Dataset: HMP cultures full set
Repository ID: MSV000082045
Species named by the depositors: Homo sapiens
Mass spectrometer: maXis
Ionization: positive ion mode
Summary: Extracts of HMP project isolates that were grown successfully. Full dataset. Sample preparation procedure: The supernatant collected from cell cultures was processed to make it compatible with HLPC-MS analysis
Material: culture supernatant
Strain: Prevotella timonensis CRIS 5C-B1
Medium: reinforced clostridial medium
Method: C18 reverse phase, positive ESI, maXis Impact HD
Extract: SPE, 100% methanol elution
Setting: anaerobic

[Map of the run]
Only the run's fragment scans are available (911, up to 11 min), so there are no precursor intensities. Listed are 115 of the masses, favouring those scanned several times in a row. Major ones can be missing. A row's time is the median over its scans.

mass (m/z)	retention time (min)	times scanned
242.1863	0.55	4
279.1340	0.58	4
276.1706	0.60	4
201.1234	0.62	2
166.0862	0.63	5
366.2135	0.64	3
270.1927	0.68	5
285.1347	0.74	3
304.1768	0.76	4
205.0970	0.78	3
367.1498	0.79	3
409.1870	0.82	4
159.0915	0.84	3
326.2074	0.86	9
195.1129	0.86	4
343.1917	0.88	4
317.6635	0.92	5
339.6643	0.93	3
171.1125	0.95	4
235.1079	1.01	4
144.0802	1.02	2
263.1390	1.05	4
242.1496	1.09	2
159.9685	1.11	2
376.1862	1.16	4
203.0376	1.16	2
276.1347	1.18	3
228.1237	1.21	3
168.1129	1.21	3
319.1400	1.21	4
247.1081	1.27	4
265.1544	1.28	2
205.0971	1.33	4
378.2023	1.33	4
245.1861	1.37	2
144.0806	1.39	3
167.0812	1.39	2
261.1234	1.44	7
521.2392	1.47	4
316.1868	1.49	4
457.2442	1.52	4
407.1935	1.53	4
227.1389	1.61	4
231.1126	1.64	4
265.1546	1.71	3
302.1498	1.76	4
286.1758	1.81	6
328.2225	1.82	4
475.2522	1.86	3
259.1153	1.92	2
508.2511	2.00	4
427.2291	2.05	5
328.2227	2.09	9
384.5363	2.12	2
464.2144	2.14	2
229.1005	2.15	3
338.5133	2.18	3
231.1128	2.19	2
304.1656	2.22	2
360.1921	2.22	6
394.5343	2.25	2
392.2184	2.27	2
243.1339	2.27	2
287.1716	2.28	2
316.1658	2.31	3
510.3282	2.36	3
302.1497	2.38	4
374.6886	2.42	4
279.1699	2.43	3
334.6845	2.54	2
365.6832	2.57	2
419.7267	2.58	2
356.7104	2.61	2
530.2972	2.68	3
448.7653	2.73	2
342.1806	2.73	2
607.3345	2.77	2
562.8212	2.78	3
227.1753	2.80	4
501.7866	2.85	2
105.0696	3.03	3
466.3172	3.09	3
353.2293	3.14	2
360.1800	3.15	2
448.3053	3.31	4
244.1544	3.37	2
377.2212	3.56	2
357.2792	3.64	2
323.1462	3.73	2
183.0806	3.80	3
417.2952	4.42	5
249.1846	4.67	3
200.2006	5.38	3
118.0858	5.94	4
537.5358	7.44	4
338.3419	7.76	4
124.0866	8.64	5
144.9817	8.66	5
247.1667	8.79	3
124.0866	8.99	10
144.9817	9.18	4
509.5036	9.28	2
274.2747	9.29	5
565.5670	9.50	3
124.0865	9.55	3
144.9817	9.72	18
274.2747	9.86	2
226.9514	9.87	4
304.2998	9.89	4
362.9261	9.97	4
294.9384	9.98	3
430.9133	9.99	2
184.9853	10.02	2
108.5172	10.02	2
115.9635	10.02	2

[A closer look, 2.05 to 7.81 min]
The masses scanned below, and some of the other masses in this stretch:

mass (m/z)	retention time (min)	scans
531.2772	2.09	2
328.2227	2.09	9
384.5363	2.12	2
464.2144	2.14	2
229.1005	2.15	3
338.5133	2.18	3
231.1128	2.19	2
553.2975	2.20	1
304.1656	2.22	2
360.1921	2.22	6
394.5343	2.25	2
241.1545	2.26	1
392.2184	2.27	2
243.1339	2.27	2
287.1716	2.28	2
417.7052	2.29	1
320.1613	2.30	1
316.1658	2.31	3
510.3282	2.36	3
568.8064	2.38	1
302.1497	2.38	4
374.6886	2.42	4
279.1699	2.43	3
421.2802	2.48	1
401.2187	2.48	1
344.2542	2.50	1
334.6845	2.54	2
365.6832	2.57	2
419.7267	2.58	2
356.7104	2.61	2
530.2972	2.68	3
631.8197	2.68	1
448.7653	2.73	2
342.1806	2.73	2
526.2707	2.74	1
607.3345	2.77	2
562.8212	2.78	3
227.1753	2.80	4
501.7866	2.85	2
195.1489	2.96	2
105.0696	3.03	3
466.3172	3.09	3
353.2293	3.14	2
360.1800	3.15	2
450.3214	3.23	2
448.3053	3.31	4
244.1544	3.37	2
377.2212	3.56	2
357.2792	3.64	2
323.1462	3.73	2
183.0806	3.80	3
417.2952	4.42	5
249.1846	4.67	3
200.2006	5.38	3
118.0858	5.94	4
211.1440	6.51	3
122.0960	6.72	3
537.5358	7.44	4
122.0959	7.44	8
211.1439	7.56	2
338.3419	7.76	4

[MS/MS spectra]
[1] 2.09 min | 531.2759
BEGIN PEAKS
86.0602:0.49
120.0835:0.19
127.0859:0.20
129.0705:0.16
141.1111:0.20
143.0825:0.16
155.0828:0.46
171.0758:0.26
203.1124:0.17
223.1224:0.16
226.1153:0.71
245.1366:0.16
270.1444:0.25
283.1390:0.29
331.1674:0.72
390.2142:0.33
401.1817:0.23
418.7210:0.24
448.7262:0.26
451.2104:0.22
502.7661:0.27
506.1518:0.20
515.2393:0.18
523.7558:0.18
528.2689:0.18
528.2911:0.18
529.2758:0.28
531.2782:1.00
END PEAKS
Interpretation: Fragments with one fitting formula: 129.0705 C10H9+, 86.0602 C4H8NO+. Formula: undetermined. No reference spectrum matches.

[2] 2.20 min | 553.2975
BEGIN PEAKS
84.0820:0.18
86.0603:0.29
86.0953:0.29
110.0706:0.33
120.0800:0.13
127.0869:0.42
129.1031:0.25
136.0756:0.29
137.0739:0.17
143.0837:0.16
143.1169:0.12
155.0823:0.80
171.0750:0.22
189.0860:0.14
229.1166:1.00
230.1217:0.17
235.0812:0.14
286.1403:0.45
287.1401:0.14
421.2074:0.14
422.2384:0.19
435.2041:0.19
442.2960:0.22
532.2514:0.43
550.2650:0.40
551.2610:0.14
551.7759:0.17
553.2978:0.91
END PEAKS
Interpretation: Fragments with one fitting formula: 129.1031 C6H13N2O+, 86.0953 C5H12N+, 86.0603 C4H8NO+. Often a marker: 86.0953 (leucine or isoleucine immonium); isomers are possible. Formula: undetermined. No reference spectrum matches.

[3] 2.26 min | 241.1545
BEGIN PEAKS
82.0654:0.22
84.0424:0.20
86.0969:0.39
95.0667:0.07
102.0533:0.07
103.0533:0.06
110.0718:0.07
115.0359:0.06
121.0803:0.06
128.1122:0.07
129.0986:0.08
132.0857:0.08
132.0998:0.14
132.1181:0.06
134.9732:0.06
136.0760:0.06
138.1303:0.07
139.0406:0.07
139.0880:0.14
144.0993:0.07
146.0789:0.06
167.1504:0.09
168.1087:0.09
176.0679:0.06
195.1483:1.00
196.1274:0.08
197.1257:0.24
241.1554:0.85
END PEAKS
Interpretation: Likely formula C12H20N2O3 ([M+H]+, ion C12H21N2O3+). Class: Carboxylic acids and derivatives.
Assigned peaks: 241.1554 C12H21N2O3+ precursor | 195.1483 C11H19N2O+ (loss of CH2O2) | 136.0760 C8H10NO+ (loss of C4H11NO2) | 103.0533 C8H7+ | 86.0969 C5H12N+ (loss of C7H9NO3) | 82.0654 C5H8N+ (loss of C7H13NO3)

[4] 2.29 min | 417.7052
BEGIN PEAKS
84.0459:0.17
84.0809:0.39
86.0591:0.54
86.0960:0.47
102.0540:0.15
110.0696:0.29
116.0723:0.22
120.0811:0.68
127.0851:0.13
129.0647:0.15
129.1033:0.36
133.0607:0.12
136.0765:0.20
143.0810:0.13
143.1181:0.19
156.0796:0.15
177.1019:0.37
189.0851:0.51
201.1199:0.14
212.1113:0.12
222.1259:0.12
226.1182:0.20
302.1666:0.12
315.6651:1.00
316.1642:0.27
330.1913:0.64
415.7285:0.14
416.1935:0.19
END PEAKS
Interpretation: Fragments with one fitting formula: 136.0765 C8H10NO+, 102.0540 C4H8NO2+, 86.0960 C5H12N+, 86.0591 C4H8NO+, 84.0809 C5H10N+. Often a marker: 136.0765 (tyrosine immonium), 86.0960 (leucine or isoleucine immonium), 84.0809 (lysine or pipecolate immonium); isomers are possible. Formula: undetermined. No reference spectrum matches.

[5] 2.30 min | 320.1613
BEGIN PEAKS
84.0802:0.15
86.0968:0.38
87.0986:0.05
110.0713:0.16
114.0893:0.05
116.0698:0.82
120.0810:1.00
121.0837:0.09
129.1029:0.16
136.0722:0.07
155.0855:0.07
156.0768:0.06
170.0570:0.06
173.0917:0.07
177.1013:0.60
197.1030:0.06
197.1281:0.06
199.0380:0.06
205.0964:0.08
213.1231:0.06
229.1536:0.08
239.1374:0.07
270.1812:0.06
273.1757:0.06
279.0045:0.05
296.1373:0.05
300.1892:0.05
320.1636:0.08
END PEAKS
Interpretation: Ion formula probably C16H22N3O4+.
Assigned peaks: 320.1636 C16H22N3O4+ precursor | 239.1374 C12H19N2O3+ (loss of C4H3NO) | 213.1231 C10H17N2O3+ (loss of C6H5NO) | 205.0964 C11H13N2O2+ (loss of C5H9NO2) | 197.1281 C10H17N2O2+ (loss of C6H5NO2) | 177.1013 C10H13N2O+ (loss of C6H9NO3) | 173.0917 C7H13N2O3+ (loss of C9H9NO) | 156.0768 C6H10N3O2+ (loss of C10H12O2) | 155.0855 C12H11+ (loss of C4H11N3O4) | 136.0722 C3H10N3O3+ (loss of C13H12O) | 129.1029 C6H13N2O+ (loss of C10H9NO3) | 116.0698 C5H10NO2+ | 110.0713 C5H8N3+ | 86.0968 C5H12N+ | 84.0802 C5H10N+
Ranked candidates for C16H21N3O4 [M+H]+: Gly-Phe-Pro, NCC(=O)NC(Cc1ccccc1)C(=O)N1CCCC1C(=O)O 20% | Phe-Gly-Pro, NC(Cc1ccccc1)C(=O)NCC(=O)N1CCCC1C(=O)O 9% | other 71%

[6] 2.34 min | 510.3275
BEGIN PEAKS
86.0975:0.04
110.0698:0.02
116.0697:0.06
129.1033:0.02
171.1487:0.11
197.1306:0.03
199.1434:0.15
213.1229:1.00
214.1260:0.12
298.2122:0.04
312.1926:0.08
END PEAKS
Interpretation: [M+H]+ of C25H43N5O6; probably CC(C)C(N)C(=O)NC(C(=O)NC(C(=O)N1CCCC1C(=O)N1CCCC1C(=O)O)C(C)C)C(C)C or a near isomer. Class: Polypeptides.
Assigned peaks: 298.2122 C15H28N3O3+ | 213.1229 C10H17N2O3+ | 199.1434 C10H19N2O2+ | 171.1487 C9H19N2O+ | 116.0697 C5H10NO2+ | 86.0975 C5H12N+

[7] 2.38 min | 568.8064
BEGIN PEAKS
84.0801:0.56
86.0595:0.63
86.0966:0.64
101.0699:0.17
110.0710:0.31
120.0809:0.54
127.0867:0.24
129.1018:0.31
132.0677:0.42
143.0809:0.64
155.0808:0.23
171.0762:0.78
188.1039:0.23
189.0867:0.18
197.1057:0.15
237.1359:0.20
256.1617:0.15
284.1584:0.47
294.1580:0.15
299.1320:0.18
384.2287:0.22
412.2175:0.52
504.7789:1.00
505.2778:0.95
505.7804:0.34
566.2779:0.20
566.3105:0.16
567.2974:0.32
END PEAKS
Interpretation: Fragments with one fitting formula: 143.0809 C6H11N2O2+, 101.0699 C4H9N2O+, 86.0966 C5H12N+, 86.0595 C4H8NO+, 84.0801 C5H10N+. Often a marker: 86.0966 (leucine or isoleucine immonium), 84.0801 (lysine or pipecolate immonium); isomers are possible. Formula: undetermined. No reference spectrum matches.

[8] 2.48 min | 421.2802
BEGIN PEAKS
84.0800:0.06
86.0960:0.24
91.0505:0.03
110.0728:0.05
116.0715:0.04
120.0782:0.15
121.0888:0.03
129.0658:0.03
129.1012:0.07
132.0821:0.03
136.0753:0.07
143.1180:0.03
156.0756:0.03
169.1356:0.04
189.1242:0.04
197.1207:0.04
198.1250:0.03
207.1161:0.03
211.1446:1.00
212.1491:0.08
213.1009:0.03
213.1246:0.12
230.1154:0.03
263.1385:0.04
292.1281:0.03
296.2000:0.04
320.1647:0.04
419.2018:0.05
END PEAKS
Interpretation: The ion at 211.1446 would be the monomer if this is a proton-bound dimer. Fragments with one fitting formula: 86.0960 C5H12N+, 84.0800 C5H10N+. Often a marker: 86.0960 (leucine or isoleucine immonium); isomers are possible. Formula: undetermined. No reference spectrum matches.

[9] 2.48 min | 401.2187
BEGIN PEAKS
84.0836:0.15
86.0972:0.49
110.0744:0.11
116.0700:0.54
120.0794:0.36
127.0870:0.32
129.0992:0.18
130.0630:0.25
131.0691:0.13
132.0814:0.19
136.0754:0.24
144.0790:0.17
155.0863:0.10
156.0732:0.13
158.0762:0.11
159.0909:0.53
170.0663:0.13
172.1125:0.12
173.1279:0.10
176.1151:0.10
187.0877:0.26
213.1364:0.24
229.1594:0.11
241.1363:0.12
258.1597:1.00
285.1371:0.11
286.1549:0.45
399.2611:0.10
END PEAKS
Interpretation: Ion formula probably C21H29N4O4+.
Assigned peaks: 286.1549 C16H20N3O2+ (loss of C5H9NO2) | 285.1371 C20H17N2+ | 258.1597 C15H20N3O+ (loss of C6H9NO3) | 229.1594 C16H21O+ (loss of C5H8N4O3) | 173.1279 C8H17N2O2+ | 172.1125 C12H14N+ | 159.0909 C10H11N2+ | 155.0863 C12H11+ | 136.0754 C8H10NO+ | 132.0814 C9H10N+ | 131.0691 C6H11O3+ | 127.0870 C6H11N2O+ | 116.0700 C5H10NO2+ | 86.0972 C5H12N+
Ranked candidates for C21H28N4O4 [M+H]+: CC(C)C(NC(=O)C(N)Cc1c[nH]c2ccccc12)C(=O)N1CCCC1C(=O)O 31% | CC(C)C(N)C(=O)NC(Cc1c[nH]c2ccccc12)C(=O)N1CCCC1C(=O)O 5% | CCCC(N)C(=O)NC(Cc1c[nH]c2ccccc12)C(=O)N1CCCC1C(=O)O (in silico) 4% | other 60%

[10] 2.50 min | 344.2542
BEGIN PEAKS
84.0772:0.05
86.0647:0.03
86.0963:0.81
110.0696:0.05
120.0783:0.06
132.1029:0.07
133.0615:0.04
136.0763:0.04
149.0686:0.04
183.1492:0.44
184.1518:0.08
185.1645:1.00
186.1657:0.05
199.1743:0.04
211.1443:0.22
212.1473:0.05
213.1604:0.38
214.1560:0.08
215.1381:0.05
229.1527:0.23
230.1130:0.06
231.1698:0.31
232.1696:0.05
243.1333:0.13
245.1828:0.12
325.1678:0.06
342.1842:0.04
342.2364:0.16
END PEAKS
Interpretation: Tentatively Leu-Val-Ile, CCC(C)C(NC(=O)C(NC(=O)C(N)CC(C)C)C(C)C)C(=O)O or a related isomer (C17H33N3O4, [M+H]+).
Assigned peaks: 243.1333 C11H19N2O4+ (loss of C6H15N) | 232.1696 C15H22NO+ | 231.1698 C11H23N2O3+ (loss of C6H11NO) | 230.1130 C9H16N3O4+ (loss of C8H18) | 229.1527 C11H21N2O3+ (loss of C6H13NO) | 215.1381 C10H19N2O3+ (loss of C7H15NO) | 213.1604 C11H21N2O2+ (loss of C6H13NO2) | 211.1443 C11H19N2O2+ (loss of C6H15NO2) | 185.1645 C10H21N2O+ (loss of C7H13NO3) | 183.1492 C10H19N2O+ (loss of C7H15NO3) | 133.0615 C4H9N2O3+ | 132.1029 C6H14NO2+ | 86.0963 C5H12N+

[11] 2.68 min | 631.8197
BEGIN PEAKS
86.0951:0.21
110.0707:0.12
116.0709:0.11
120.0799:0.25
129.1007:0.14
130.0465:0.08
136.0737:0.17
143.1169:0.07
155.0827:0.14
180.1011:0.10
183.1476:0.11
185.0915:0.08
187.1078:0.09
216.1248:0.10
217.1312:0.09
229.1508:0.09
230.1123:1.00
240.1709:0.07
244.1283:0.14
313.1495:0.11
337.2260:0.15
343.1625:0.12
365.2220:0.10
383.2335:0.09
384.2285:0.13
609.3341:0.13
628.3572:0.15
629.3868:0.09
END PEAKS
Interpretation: Fragments with one fitting formula: 116.0709 C5H10NO2+, 86.0951 C5H12N+. Often a marker: 86.0951 (leucine or isoleucine immonium); isomers are possible. Formula: undetermined. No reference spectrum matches.

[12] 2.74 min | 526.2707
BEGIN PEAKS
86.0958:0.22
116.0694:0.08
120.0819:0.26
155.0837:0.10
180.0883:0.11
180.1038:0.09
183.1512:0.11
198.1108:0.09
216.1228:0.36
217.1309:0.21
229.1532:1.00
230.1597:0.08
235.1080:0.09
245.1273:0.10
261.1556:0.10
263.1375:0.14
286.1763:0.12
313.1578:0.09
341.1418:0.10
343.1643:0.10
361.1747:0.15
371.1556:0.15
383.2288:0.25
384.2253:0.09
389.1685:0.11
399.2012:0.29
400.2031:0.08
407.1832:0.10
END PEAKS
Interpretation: Fragments with one fitting formula: 116.0694 C5H10NO2+, 86.0958 C5H12N+. Often a marker: 86.0958 (leucine or isoleucine immonium); isomers are possible. Formula: undetermined. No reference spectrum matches.

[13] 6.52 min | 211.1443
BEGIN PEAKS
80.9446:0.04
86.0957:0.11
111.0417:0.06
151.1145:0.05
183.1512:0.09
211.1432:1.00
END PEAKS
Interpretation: Likely formula C11H18N2O2 ([M+H]+, ion C11H19N2O2+).

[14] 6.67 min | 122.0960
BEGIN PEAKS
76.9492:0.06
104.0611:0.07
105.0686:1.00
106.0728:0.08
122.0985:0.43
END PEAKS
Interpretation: Ion formula probably C8H12N+. Class: Benzene and substituted derivatives. A better scan would help confirm this.
Assigned peaks: 105.0686 C8H9+ (loss of NH3)

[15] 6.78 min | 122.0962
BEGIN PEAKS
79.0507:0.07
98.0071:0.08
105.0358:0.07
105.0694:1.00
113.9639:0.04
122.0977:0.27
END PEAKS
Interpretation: The ion is C8H12N+. A better scan would help confirm this.
Assigned peaks: 105.0694 C8H9+ (loss of NH3)

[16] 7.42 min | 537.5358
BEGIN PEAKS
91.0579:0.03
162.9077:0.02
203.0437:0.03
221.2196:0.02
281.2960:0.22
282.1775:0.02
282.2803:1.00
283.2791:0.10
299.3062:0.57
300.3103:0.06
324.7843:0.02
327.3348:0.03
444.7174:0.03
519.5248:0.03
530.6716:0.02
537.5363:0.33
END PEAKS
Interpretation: Tentatively N-[2-(hexadecanoylamino)ethyl]hexadecanamide, CCCCCCCCCCCCCCCC(=O)NCCNC(=O)CCCCCCCCCCCCCCC or a related isomer (C34H68N2O2, [M+H]+). Class: Fatty Acyls.
Assigned peaks: 537.5363 C34H69N2O2+ precursor | 299.3062 C18H39N2O+ | 282.2803 C18H36NO+ | 281.2960 C18H37N2+

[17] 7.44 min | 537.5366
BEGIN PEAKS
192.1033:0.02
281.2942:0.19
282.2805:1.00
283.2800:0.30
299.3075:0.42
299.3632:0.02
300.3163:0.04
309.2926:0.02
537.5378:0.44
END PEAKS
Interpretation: Tentatively N-[2-(hexadecanoylamino)ethyl]hexadecanamide, CCCCCCCCCCCCCCCC(=O)NCCNC(=O)CCCCCCCCCCCCCCC or a related isomer (C34H68N2O2, [M+H]+). Class: Fatty Acyls. A better scan would help confirm this.
Assigned peaks: 537.5378 C34H69N2O2+ precursor | 282.2805 C18H36NO+ | 281.2942 C18H37N2+

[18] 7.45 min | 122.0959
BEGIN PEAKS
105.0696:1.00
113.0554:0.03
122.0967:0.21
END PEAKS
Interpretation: The ion is C8H12N+. Class: Benzene and substituted derivatives. A better scan would help confirm this.
Assigned peaks: 122.0967 C8H12N+ precursor | 105.0696 C8H9+ (loss of NH3)

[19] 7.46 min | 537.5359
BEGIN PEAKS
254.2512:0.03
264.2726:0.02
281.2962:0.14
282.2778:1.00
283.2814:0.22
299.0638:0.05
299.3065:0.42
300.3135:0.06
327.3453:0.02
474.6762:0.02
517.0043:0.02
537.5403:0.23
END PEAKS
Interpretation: Tentatively N-[2-(hexadecanoylamino)ethyl]hexadecanamide, CCCCCCCCCCCCCCCC(=O)NCCNC(=O)CCCCCCCCCCCCCCC or a related isomer (C34H68N2O2, [M+H]+). Class: Fatty Acyls. A better scan would help confirm this.
Assigned peaks: 537.5403 C34H69N2O2+ precursor | 299.3065 C18H39N2O+ | 282.2778 C18H36NO+ | 281.2962 C18H37N2+

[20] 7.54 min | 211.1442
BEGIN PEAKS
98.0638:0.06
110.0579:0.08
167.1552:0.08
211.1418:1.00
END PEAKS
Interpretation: Likely formula C11H18N2O2 ([M+H]+, ion C11H19N2O2+).

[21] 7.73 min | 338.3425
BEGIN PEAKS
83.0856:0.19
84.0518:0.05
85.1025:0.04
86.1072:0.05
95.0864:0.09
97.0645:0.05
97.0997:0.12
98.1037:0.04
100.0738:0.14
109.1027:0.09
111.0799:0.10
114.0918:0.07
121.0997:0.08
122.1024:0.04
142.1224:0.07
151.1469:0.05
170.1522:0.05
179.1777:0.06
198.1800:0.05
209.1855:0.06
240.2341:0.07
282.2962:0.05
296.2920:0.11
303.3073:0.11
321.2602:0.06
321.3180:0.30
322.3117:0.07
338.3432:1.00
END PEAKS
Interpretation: The ion is C22H44NO+. A better scan would help confirm this.

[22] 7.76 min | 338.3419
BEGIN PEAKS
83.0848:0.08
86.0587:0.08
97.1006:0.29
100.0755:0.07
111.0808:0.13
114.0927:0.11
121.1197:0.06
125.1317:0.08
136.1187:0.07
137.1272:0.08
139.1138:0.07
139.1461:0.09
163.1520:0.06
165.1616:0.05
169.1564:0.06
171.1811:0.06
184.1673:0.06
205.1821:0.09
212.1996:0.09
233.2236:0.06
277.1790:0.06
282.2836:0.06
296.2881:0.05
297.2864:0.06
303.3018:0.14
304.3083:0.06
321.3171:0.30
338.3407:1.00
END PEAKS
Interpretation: The ion is C22H44NO+.

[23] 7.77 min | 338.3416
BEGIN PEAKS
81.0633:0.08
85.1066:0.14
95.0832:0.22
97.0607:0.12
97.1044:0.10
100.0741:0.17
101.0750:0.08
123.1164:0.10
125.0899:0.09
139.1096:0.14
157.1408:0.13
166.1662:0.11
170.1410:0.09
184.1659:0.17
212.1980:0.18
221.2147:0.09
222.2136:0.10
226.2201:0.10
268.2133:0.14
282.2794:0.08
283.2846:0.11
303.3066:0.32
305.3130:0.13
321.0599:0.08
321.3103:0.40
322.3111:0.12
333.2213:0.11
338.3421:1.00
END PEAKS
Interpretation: Ion formula probably C22H44NO+.

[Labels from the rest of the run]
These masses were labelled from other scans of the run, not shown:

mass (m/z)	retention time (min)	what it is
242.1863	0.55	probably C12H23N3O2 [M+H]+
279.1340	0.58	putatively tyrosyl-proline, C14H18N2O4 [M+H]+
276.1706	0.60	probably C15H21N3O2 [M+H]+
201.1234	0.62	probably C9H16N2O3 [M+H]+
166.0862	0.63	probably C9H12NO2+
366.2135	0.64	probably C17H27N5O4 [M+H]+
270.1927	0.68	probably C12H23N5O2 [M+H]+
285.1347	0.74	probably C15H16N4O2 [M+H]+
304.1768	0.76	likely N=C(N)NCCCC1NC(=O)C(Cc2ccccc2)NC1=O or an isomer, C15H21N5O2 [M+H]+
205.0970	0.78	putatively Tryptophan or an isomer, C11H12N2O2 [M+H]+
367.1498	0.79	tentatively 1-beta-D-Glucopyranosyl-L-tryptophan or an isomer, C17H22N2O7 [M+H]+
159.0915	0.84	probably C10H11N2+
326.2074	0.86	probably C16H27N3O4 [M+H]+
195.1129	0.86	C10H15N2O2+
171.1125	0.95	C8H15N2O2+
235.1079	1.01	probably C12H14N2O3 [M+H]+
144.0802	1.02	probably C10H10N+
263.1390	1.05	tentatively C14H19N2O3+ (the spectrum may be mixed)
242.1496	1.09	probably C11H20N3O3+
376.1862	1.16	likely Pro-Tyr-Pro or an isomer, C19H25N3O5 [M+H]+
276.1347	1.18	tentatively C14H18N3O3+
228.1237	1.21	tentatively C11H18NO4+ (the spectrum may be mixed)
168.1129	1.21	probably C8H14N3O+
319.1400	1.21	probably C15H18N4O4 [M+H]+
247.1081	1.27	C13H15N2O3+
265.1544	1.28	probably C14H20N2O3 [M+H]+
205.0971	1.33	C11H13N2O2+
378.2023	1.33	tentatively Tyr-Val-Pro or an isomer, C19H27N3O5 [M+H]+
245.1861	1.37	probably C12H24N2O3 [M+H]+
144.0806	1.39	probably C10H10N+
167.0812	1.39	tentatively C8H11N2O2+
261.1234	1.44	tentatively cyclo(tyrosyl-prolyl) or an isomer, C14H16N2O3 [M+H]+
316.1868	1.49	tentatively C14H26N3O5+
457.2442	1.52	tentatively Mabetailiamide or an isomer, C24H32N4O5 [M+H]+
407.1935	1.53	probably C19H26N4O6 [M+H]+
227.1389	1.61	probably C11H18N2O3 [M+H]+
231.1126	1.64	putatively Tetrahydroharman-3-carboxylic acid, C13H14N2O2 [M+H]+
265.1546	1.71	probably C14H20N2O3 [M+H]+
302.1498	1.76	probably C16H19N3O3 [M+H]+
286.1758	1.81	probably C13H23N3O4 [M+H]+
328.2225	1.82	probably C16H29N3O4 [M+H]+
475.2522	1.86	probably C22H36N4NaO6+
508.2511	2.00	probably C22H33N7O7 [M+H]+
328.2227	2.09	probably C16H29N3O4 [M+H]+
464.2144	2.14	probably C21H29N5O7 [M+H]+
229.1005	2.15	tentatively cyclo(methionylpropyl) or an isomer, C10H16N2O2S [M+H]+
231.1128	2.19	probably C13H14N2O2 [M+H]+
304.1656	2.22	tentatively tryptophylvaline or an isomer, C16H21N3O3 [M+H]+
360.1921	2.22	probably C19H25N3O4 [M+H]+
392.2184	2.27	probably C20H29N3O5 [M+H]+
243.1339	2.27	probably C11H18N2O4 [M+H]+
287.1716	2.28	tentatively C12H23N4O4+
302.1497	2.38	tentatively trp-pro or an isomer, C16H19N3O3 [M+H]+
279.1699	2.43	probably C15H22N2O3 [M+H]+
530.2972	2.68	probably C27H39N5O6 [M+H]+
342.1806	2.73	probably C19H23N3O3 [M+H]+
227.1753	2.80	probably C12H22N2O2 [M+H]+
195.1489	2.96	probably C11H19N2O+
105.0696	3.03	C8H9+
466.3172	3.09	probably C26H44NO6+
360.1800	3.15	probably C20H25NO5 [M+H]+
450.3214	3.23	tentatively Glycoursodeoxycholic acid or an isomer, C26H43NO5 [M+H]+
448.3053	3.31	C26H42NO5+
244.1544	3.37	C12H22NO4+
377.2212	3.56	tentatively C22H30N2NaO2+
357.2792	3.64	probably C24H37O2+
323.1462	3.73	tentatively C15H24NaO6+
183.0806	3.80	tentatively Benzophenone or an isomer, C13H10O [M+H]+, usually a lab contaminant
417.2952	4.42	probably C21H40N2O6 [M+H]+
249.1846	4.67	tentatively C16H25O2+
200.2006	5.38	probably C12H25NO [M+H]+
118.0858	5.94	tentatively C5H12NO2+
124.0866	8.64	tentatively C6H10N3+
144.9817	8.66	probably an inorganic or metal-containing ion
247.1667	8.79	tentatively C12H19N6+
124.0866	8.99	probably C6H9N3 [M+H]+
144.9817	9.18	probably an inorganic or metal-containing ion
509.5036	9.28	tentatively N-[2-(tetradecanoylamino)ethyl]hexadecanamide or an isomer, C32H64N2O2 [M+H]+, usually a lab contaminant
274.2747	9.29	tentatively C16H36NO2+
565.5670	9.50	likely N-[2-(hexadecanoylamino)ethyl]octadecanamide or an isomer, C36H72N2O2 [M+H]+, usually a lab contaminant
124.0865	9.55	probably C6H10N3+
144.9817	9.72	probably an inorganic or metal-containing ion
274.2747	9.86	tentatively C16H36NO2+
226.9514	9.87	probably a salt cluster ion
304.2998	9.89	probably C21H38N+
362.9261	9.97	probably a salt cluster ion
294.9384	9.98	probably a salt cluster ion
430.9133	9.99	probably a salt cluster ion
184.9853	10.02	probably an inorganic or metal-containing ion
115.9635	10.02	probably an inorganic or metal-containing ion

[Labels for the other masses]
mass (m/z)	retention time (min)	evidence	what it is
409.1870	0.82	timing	probably [2M+H]+ of the molecule that gives 205.0970 (putatively Tryptophan or an isomer)
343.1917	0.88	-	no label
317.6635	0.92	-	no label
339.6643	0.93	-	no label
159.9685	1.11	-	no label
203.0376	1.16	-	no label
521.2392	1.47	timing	probably [2M+H]+ of the molecule that gives 261.1234 (tentatively cyclo(tyrosyl-prolyl) or an isomer)
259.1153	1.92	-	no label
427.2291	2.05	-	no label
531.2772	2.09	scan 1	no label
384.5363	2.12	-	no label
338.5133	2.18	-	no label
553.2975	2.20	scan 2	no label
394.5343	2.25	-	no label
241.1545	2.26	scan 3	probably C12H20N2O3 [M+H]+
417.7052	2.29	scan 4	no label
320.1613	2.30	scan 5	tentatively C16H22N3O4+
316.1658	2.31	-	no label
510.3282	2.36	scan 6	likely CC(C)C(N)C(=O)NC(C(=O)NC(C(=O)N1CCCC1C(=O)N1CCCC1C(=O)O)C(C)C)C(C)C or an isomer, C25H43N5O6 [M+H]+
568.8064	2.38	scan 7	no label
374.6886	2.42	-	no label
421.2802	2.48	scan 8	no label
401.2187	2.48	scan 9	tentatively C21H29N4O4+
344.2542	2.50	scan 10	tentatively Leu-Val-Ile or an isomer, C17H33N3O4 [M+H]+
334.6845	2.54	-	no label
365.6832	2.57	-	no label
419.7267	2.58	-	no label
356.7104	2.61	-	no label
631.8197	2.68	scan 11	no label
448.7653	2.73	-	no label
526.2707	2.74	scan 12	no label
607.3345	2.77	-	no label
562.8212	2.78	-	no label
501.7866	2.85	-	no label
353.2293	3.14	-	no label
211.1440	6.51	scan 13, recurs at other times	probably C11H18N2O2 [M+H]+ (perhaps background, or a peak's tail)
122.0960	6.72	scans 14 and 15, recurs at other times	tentatively C8H12N+ (perhaps background, or a peak's tail)
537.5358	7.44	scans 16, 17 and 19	tentatively N-[2-(hexadecanoylamino)ethyl]hexadecanamide or an isomer, C34H68N2O2 [M+H]+, usually a lab contaminant
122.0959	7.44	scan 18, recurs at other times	probably C8H12N+ (perhaps background, or a peak's tail)
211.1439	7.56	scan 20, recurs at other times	probably C11H18N2O2 [M+H]+ (perhaps background, or a peak's tail)
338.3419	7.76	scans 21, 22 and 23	probably C22H44NO+
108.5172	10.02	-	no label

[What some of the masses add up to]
- At 0.78 min, 2 masses probably come from one molecule, putatively Tryptophan or an isomer (C11H12N2O2): 205.0970 [M+H]+ and 409.1870 [2M+H]+.
- At 1.44 min, 2 masses probably come from one molecule, tentatively cyclo(tyrosyl-prolyl) or an isomer (C14H16N2O3): 261.1234 [M+H]+ and 521.2392 [2M+H]+.